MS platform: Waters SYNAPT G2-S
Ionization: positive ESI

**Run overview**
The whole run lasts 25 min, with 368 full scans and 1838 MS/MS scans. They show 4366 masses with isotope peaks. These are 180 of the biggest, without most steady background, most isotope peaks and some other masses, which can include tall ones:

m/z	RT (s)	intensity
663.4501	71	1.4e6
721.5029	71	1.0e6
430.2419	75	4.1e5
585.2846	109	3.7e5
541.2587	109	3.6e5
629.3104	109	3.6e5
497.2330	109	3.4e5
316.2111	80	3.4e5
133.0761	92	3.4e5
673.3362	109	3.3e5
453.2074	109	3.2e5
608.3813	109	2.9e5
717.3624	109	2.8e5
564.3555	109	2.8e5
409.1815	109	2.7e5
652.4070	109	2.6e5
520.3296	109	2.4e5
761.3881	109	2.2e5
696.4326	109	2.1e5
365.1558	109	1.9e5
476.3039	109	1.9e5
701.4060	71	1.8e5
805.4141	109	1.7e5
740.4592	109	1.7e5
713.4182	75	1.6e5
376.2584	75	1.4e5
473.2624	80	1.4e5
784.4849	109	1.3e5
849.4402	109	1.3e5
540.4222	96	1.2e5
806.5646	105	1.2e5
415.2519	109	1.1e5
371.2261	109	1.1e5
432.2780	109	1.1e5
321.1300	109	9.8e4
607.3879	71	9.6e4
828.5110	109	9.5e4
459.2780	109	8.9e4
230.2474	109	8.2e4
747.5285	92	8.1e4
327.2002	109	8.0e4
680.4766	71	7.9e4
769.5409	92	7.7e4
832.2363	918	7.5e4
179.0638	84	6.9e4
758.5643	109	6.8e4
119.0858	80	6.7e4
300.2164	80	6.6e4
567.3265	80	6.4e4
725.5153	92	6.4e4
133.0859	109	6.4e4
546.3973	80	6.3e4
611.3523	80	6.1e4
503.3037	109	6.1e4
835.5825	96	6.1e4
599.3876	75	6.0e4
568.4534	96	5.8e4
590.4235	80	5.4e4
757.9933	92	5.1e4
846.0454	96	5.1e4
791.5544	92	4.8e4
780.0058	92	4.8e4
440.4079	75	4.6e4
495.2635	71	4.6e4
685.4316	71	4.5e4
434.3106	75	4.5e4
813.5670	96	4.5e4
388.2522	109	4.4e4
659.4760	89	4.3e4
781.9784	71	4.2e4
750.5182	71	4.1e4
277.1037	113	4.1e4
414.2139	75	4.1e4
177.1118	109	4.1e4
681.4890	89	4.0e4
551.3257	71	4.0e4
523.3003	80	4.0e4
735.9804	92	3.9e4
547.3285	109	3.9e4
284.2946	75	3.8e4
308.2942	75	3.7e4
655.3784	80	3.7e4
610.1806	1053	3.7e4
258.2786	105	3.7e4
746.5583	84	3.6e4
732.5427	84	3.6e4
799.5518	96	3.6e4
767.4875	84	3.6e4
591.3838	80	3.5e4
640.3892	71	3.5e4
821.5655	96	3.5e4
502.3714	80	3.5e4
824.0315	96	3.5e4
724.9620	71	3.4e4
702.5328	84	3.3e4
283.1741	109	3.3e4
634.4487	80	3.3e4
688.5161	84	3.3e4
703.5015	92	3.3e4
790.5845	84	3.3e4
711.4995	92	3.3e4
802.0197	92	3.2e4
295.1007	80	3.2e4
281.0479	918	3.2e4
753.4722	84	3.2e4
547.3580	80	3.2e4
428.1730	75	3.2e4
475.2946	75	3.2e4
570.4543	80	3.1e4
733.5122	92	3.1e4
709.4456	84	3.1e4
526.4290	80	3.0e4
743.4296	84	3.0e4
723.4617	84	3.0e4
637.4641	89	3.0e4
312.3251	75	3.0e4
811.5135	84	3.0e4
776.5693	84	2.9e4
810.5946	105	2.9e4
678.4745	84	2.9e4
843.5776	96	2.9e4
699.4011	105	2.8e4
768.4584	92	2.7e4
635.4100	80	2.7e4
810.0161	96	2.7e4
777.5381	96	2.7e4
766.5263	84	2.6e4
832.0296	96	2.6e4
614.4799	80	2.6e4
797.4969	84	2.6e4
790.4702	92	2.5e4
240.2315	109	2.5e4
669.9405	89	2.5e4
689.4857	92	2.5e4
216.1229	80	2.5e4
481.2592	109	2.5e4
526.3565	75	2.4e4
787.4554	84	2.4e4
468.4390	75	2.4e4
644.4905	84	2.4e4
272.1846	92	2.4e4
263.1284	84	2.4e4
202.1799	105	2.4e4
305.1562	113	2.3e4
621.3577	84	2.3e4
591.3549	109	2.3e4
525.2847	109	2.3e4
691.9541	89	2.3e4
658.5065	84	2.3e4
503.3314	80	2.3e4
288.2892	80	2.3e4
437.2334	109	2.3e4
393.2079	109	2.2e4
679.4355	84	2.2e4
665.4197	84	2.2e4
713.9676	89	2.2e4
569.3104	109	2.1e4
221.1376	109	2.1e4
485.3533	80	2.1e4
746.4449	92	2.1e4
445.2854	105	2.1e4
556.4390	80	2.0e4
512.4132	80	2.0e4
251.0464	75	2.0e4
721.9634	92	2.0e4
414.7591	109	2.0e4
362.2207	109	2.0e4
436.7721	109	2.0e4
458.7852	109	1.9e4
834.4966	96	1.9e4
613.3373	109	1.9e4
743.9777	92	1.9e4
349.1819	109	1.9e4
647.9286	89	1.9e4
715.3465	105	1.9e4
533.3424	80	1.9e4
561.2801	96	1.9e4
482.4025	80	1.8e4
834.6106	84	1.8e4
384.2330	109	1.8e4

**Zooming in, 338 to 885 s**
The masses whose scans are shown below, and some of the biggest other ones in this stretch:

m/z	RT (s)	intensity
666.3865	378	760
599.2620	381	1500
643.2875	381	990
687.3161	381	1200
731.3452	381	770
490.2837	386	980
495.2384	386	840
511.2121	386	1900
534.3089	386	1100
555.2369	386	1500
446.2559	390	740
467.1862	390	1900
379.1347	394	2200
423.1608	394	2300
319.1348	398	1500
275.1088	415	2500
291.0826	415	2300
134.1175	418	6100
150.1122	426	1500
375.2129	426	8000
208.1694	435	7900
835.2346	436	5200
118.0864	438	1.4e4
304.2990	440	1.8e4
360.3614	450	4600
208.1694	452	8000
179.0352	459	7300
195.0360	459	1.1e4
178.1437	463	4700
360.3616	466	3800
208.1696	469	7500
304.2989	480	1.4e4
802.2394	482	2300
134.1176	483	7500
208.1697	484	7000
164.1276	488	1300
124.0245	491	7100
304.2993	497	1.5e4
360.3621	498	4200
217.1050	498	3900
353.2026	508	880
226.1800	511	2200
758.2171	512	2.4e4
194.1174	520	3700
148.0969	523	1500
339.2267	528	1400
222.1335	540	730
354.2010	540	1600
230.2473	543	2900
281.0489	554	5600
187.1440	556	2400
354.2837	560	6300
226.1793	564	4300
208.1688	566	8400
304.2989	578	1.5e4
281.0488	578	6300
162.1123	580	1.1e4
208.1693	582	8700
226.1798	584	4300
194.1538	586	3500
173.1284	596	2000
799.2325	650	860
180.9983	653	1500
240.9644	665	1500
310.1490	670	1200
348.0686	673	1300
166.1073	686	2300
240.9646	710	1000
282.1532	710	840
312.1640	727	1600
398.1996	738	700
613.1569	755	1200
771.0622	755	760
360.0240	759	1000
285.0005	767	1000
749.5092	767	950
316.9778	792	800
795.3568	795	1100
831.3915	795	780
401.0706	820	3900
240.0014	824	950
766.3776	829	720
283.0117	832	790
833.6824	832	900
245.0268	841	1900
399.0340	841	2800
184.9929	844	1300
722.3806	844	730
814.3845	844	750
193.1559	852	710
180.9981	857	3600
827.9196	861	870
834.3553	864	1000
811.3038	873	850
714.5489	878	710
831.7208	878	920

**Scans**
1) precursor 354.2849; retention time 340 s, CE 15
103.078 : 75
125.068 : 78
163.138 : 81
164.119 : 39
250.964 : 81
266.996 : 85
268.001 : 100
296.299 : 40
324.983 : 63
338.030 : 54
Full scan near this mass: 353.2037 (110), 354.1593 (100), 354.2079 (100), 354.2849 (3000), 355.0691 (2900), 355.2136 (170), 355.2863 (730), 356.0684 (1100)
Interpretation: No formula scored well. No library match.

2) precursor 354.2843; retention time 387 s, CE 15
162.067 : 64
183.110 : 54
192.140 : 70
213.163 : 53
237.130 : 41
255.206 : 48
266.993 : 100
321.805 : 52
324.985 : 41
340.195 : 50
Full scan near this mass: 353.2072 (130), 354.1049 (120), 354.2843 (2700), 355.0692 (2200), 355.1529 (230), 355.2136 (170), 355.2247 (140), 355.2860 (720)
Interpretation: No formula scored well. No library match.

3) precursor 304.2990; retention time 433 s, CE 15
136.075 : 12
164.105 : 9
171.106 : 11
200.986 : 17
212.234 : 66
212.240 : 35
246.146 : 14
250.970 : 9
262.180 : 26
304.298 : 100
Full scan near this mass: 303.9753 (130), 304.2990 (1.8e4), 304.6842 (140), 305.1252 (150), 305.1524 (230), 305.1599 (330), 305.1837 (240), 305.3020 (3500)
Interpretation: Ion formula probably C21H38N+. Much of the strong signal is not assigned to this ion.

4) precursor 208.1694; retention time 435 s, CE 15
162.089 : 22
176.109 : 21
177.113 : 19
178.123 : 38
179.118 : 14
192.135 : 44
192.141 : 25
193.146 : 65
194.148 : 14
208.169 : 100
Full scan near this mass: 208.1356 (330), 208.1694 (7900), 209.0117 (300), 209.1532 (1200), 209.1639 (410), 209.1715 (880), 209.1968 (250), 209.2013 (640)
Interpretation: Ion formula probably C13H22NO+.

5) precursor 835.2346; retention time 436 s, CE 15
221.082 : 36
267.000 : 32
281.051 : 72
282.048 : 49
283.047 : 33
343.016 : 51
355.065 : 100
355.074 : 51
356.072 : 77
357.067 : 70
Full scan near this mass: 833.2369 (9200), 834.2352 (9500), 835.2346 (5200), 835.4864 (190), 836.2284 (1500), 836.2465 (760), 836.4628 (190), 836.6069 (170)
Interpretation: Likely siloxane background ion.

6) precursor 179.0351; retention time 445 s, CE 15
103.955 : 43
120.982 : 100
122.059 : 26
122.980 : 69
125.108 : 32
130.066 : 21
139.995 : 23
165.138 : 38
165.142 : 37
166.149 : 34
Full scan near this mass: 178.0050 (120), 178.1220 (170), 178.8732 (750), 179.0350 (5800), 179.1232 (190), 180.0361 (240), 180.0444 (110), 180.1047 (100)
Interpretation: No formula scored well. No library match.

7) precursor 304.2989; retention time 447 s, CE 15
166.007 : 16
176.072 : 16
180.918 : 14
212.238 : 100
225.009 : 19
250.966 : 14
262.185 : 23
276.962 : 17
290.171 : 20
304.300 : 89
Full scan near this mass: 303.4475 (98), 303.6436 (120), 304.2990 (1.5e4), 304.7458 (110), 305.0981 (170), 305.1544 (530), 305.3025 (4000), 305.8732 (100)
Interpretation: [M]+ of C21H38N; a weak lead is Benzododecinium, CCCCCCCCCCCC[N+](C)(C)Cc1ccccc1 or something close to it. Much of the strong signal is not assigned to this ion.

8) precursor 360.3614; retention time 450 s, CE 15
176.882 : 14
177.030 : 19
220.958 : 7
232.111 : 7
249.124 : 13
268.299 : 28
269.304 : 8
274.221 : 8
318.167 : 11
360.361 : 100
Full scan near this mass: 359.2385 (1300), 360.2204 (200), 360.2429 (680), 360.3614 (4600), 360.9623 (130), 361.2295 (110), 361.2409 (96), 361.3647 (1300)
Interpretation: [M]+ of C25H46N; a weak lead is Cetalkonium, CCCCCCCCCCCCCCCC[N+](C)(C)Cc1ccccc1 or something close to it.

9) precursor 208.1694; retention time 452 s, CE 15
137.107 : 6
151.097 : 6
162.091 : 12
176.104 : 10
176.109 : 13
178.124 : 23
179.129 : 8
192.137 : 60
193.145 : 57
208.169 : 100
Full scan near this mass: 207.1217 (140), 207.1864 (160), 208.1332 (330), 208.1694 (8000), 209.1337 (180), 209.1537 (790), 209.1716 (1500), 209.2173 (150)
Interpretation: Ion formula probably C13H22NO+. A better scan would help confirm this.

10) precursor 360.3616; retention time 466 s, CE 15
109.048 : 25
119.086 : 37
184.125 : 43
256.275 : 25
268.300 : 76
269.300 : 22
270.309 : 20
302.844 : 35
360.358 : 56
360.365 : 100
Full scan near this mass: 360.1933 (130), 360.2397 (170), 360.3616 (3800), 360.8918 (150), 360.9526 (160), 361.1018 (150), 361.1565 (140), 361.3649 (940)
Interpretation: [M]+ of C25H46N; a weak lead is Cetalkonium, CCCCCCCCCCCCCCCC[N+](C)(C)Cc1ccccc1 or something close to it.

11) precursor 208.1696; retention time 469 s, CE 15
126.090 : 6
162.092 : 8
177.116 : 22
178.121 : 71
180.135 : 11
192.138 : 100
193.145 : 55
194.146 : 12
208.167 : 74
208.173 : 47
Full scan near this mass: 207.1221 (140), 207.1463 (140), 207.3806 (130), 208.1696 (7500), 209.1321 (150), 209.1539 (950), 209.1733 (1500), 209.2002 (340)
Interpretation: Ion formula probably C13H22NO+. A better scan would help confirm this.

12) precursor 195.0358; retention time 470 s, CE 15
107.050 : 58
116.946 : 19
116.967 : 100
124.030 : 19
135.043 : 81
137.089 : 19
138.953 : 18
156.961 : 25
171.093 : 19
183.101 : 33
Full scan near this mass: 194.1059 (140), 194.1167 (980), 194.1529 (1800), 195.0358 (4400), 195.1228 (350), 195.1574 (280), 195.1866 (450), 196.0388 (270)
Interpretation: No formula scored well. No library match.

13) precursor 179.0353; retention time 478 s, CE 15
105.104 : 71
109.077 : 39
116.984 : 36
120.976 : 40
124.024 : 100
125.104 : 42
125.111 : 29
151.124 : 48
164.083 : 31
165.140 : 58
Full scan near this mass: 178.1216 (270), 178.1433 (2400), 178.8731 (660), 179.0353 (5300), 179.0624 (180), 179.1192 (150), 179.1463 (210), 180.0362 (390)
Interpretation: No formula scored well. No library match.

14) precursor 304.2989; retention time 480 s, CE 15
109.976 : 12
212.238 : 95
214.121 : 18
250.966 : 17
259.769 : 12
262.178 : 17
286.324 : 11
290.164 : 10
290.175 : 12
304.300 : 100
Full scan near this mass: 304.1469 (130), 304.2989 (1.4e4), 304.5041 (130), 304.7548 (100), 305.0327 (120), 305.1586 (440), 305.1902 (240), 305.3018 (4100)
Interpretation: [M]+ of C21H38N; a weak lead is Benzododecinium, CCCCCCCCCCCC[N+](C)(C)Cc1ccccc1 or something close to it.

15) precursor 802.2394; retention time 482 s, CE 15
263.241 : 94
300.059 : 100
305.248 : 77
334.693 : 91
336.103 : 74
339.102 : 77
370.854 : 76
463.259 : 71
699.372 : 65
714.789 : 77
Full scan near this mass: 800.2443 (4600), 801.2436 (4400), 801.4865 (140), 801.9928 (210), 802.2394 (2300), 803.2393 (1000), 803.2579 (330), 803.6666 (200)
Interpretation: Ion formula probably C34H44NO21+. Much of the strong signal is not assigned to this ion.

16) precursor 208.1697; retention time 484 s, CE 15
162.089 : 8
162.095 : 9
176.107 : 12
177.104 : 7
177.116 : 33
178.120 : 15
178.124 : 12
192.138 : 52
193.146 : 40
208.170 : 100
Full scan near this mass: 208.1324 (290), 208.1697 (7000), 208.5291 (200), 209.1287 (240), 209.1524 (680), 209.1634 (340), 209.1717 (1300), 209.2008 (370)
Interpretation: Ion formula probably C13H22NO+.

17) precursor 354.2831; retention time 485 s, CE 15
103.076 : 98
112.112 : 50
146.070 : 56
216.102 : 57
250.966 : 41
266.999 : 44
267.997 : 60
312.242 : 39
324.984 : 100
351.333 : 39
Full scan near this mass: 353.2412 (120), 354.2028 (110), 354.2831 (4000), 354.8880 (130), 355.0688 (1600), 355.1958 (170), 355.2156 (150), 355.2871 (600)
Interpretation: Fragments with one fitting formula: 112.112 C7H14N+, 103.076 C5H11O2+. No formula scored well. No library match.

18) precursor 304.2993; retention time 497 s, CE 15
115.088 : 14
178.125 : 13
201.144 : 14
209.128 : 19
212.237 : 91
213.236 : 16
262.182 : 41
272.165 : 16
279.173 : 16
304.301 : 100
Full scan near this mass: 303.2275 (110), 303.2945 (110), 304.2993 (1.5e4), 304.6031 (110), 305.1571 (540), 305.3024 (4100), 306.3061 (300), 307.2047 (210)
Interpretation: [M]+ of C21H38N; a weak lead is Benzododecinium, CCCCCCCCCCCC[N+](C)(C)Cc1ccccc1 or something close to it. Much of the strong signal is not assigned to this ion.

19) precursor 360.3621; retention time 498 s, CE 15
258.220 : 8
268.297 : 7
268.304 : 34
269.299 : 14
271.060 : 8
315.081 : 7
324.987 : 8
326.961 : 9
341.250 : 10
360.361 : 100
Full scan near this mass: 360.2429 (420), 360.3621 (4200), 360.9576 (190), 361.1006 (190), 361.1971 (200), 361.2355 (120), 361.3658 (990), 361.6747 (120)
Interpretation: Ion formula probably C25H46N+.

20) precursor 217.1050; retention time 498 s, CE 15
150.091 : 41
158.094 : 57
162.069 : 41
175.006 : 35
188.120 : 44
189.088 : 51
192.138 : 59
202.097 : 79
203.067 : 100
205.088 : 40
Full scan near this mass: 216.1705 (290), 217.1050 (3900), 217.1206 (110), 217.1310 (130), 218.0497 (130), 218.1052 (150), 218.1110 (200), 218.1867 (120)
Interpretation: No formula scored well. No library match.

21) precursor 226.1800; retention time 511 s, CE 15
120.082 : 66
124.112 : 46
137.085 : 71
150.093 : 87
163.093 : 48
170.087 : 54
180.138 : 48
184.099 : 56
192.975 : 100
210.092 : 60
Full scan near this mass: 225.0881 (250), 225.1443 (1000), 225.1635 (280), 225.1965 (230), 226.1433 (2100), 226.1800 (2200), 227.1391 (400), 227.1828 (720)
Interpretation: Ion formula probably C13H24NO2+. Much of the strong signal is not assigned to this ion. The spectrum may be mixed.

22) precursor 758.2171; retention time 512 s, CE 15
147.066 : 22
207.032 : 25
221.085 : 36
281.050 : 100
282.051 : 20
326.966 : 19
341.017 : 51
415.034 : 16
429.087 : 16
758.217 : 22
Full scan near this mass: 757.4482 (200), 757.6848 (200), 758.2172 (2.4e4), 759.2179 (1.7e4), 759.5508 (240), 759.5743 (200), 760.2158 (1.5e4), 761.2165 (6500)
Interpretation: Likely siloxane background ion.

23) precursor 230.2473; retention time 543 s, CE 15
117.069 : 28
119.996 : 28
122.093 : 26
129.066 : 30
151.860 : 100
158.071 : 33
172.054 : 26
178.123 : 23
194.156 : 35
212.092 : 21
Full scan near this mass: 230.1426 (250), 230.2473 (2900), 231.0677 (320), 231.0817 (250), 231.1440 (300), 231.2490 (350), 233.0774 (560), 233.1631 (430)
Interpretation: Ion formula probably C14H32NO+. Much of the strong signal is not assigned to this ion.

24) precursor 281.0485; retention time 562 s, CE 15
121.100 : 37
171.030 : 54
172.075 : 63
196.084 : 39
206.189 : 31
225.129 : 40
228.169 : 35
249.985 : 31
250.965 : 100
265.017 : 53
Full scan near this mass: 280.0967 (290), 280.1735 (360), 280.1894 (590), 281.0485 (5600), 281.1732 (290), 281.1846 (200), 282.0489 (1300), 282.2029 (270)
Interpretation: Ion formula probably C9H13O10+. Possibly formed in the source. Much of the strong signal is not assigned to this ion.

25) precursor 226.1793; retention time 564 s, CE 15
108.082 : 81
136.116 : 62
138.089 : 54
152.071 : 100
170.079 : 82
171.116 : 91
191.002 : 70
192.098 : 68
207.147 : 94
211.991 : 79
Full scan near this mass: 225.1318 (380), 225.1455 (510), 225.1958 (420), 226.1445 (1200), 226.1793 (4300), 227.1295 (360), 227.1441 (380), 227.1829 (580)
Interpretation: Ion formula probably C13H24NO2+. Much of the strong signal is not assigned to this ion. The spectrum may be mixed.

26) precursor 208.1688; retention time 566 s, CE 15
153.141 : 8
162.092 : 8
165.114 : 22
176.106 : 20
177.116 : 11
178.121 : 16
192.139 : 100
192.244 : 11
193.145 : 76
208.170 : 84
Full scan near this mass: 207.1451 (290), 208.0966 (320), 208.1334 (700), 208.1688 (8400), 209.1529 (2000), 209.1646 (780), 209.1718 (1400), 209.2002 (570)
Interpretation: Ion formula probably C13H22NO+. A better scan would help confirm this.

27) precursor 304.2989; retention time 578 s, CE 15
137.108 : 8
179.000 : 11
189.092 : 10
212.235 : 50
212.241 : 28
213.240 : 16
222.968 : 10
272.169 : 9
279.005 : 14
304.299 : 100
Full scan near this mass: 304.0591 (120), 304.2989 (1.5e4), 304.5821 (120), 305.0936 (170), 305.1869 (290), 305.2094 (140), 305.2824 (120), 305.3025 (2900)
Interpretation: Ion formula probably C21H38N+.

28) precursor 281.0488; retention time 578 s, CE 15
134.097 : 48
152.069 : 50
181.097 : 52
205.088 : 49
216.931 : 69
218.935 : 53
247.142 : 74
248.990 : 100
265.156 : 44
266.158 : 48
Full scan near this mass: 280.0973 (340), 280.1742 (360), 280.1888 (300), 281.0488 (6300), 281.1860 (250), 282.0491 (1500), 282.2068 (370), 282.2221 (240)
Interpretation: No formula scored well. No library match.

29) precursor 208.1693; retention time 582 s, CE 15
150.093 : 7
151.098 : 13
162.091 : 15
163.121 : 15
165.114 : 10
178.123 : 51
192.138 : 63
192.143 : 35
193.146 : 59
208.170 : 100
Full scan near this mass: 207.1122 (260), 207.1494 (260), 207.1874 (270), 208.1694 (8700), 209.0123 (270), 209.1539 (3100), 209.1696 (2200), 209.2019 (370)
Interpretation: Ion formula probably C13H22NO+.
Ranked candidates for C13H21NO [M+H]+: CC(C)(C)c1ccc(O)c(C(C)(C)C)n1 (in silico) 0.16; something else 0.84
Assigned peaks: 151.098 C9H13NO+•; 165.114 C10H15NO+•; 178.123 C11H16NO+; 192.138 C12H18NO+; 193.146 C12H19NO+•; 208.170 C13H22NO+ (precursor)

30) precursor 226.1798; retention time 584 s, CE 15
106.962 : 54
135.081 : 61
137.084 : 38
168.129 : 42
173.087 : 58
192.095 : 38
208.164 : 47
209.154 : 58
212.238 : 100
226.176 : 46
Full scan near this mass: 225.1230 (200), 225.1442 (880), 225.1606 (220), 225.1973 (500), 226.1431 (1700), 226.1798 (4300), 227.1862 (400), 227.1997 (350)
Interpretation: Ion formula probably C13H24NO2+. Much of the strong signal is not assigned to this ion. The spectrum may be mixed.

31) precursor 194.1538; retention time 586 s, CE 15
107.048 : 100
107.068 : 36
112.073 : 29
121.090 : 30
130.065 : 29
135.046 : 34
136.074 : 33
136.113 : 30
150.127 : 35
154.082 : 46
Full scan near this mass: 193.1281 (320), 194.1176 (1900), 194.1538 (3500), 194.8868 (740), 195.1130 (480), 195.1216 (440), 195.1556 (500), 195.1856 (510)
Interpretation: Ion formula probably C12H20NO+. Much of the strong signal is not assigned to this ion. The spectrum may be mixed.

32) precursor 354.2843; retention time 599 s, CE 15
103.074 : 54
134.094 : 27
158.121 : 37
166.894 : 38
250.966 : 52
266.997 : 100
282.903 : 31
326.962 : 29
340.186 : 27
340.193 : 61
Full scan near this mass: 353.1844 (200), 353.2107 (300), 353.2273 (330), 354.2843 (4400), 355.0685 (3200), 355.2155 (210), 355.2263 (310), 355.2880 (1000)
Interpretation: No formula scored well. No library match.

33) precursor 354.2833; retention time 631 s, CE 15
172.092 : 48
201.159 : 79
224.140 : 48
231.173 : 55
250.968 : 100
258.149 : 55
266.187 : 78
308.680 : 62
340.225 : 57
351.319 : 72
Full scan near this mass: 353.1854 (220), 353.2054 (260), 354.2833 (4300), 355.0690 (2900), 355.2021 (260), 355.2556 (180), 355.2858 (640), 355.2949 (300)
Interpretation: No formula scored well. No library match.

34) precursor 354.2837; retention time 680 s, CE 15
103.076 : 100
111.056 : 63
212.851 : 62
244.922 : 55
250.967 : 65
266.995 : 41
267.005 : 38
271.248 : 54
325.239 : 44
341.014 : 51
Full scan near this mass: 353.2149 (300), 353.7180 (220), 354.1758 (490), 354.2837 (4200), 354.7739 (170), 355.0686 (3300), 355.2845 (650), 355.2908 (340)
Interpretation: Fragments with one fitting formula: 111.056 C5H7N2O+. No formula scored well. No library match.

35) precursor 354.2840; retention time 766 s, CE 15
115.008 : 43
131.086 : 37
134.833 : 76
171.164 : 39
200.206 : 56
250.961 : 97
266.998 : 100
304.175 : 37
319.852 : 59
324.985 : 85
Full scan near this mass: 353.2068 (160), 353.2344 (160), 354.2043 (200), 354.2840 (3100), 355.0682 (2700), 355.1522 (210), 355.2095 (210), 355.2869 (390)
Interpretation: Fragments with one fitting formula: 131.086 C10H11+. No formula scored well. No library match.

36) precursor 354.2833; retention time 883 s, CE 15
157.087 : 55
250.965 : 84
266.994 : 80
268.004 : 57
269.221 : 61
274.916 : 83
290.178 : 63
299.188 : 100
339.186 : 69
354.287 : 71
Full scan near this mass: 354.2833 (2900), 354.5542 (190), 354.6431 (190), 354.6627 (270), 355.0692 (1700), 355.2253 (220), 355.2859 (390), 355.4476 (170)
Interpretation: No formula scored well. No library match. The spectrum may be mixed.

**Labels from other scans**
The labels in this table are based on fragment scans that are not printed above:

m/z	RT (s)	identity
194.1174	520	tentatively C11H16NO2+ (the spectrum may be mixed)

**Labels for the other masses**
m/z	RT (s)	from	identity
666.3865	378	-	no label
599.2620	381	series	likely an ethoxylated polymer, in a series 44.026 Da apart in neutral mass
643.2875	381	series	likely an ethoxylated polymer, in a series 44.026 Da apart in neutral mass
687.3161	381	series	likely an ethoxylated polymer, in a series 44.026 Da apart in neutral mass
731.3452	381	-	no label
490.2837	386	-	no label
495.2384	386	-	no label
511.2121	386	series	likely an ethoxylated polymer, in a series 44.026 Da apart in neutral mass
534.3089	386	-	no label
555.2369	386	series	likely an ethoxylated polymer, in a series 44.026 Da apart in neutral mass
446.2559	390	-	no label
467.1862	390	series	likely an ethoxylated polymer, in a series 44.026 Da apart in neutral mass
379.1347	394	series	likely an ethoxylated polymer, in a series 44.026 Da apart in neutral mass
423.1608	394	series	likely an ethoxylated polymer, in a series 44.026 Da apart in neutral mass
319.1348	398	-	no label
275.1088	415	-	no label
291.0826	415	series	likely an ethoxylated polymer, in a series 44.026 Da apart in neutral mass
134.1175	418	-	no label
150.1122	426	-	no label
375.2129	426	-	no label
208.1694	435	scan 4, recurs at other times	tentatively C13H22NO+ (perhaps background, or a peak's tail)
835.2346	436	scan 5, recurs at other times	probably a siloxane background ion (perhaps background, or a peak's tail)
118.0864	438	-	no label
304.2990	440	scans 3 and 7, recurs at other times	tentatively Benzododecinium or an isomer, C21H38N [M]+ (the spectrum may be mixed), usually a lab contaminant (perhaps background, or a peak's tail)
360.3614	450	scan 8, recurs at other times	tentatively Cetalkonium or an isomer, C25H46N [M]+, usually a lab contaminant (perhaps background, or a peak's tail)
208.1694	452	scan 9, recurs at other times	tentatively C13H22NO+ (perhaps background, or a peak's tail)
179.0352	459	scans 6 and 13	no label
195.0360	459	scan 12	no label
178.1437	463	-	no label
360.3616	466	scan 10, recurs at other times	tentatively Cetalkonium or an isomer, C25H46N [M]+, usually a lab contaminant (perhaps background, or a peak's tail)
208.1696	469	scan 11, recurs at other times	tentatively C13H22NO+ (perhaps background, or a peak's tail)
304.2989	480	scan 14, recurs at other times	tentatively Benzododecinium or an isomer, C21H38N [M]+, usually a lab contaminant (perhaps background, or a peak's tail)
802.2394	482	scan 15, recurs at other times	tentatively C34H44NO21+ (the spectrum may be mixed) (perhaps background, or a peak's tail)
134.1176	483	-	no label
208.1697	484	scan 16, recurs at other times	tentatively C13H22NO+ (perhaps background, or a peak's tail)
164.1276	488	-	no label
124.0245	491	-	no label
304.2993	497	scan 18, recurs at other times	tentatively Benzododecinium or an isomer, C21H38N [M]+ (the spectrum may be mixed), usually a lab contaminant (perhaps background, or a peak's tail)
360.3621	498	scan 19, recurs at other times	tentatively C25H46N+ (perhaps background, or a peak's tail)
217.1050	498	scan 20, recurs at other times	no label (perhaps background, or a peak's tail)
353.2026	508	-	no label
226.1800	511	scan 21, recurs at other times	tentatively C13H24NO2+ (the spectrum may be mixed) (perhaps background, or a peak's tail)
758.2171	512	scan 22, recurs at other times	probably a siloxane background ion (perhaps background, or a peak's tail)
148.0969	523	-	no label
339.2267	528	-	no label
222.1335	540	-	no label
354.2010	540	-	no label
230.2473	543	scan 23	tentatively C14H32NO+ (the spectrum may be mixed)
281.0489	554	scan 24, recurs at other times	tentatively C9H13O10+ (the spectrum may be mixed) (perhaps background, or a peak's tail)
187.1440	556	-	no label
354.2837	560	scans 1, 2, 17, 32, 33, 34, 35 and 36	no label
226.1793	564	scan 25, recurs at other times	tentatively C13H24NO2+ (the spectrum may be mixed) (perhaps background, or a peak's tail)
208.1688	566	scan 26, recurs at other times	tentatively C13H22NO+ (perhaps background, or a peak's tail)
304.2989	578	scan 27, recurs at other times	tentatively C21H38N+ (perhaps background, or a peak's tail)
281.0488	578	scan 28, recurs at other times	no label (perhaps background, or a peak's tail)
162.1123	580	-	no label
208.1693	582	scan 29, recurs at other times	tentatively C13H22NO+ (perhaps background, or a peak's tail)
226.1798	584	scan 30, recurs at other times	tentatively C13H24NO2+ (the spectrum may be mixed) (perhaps background, or a peak's tail)
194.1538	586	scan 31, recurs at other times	tentatively C12H20NO+ (the spectrum may be mixed) (perhaps background, or a peak's tail)
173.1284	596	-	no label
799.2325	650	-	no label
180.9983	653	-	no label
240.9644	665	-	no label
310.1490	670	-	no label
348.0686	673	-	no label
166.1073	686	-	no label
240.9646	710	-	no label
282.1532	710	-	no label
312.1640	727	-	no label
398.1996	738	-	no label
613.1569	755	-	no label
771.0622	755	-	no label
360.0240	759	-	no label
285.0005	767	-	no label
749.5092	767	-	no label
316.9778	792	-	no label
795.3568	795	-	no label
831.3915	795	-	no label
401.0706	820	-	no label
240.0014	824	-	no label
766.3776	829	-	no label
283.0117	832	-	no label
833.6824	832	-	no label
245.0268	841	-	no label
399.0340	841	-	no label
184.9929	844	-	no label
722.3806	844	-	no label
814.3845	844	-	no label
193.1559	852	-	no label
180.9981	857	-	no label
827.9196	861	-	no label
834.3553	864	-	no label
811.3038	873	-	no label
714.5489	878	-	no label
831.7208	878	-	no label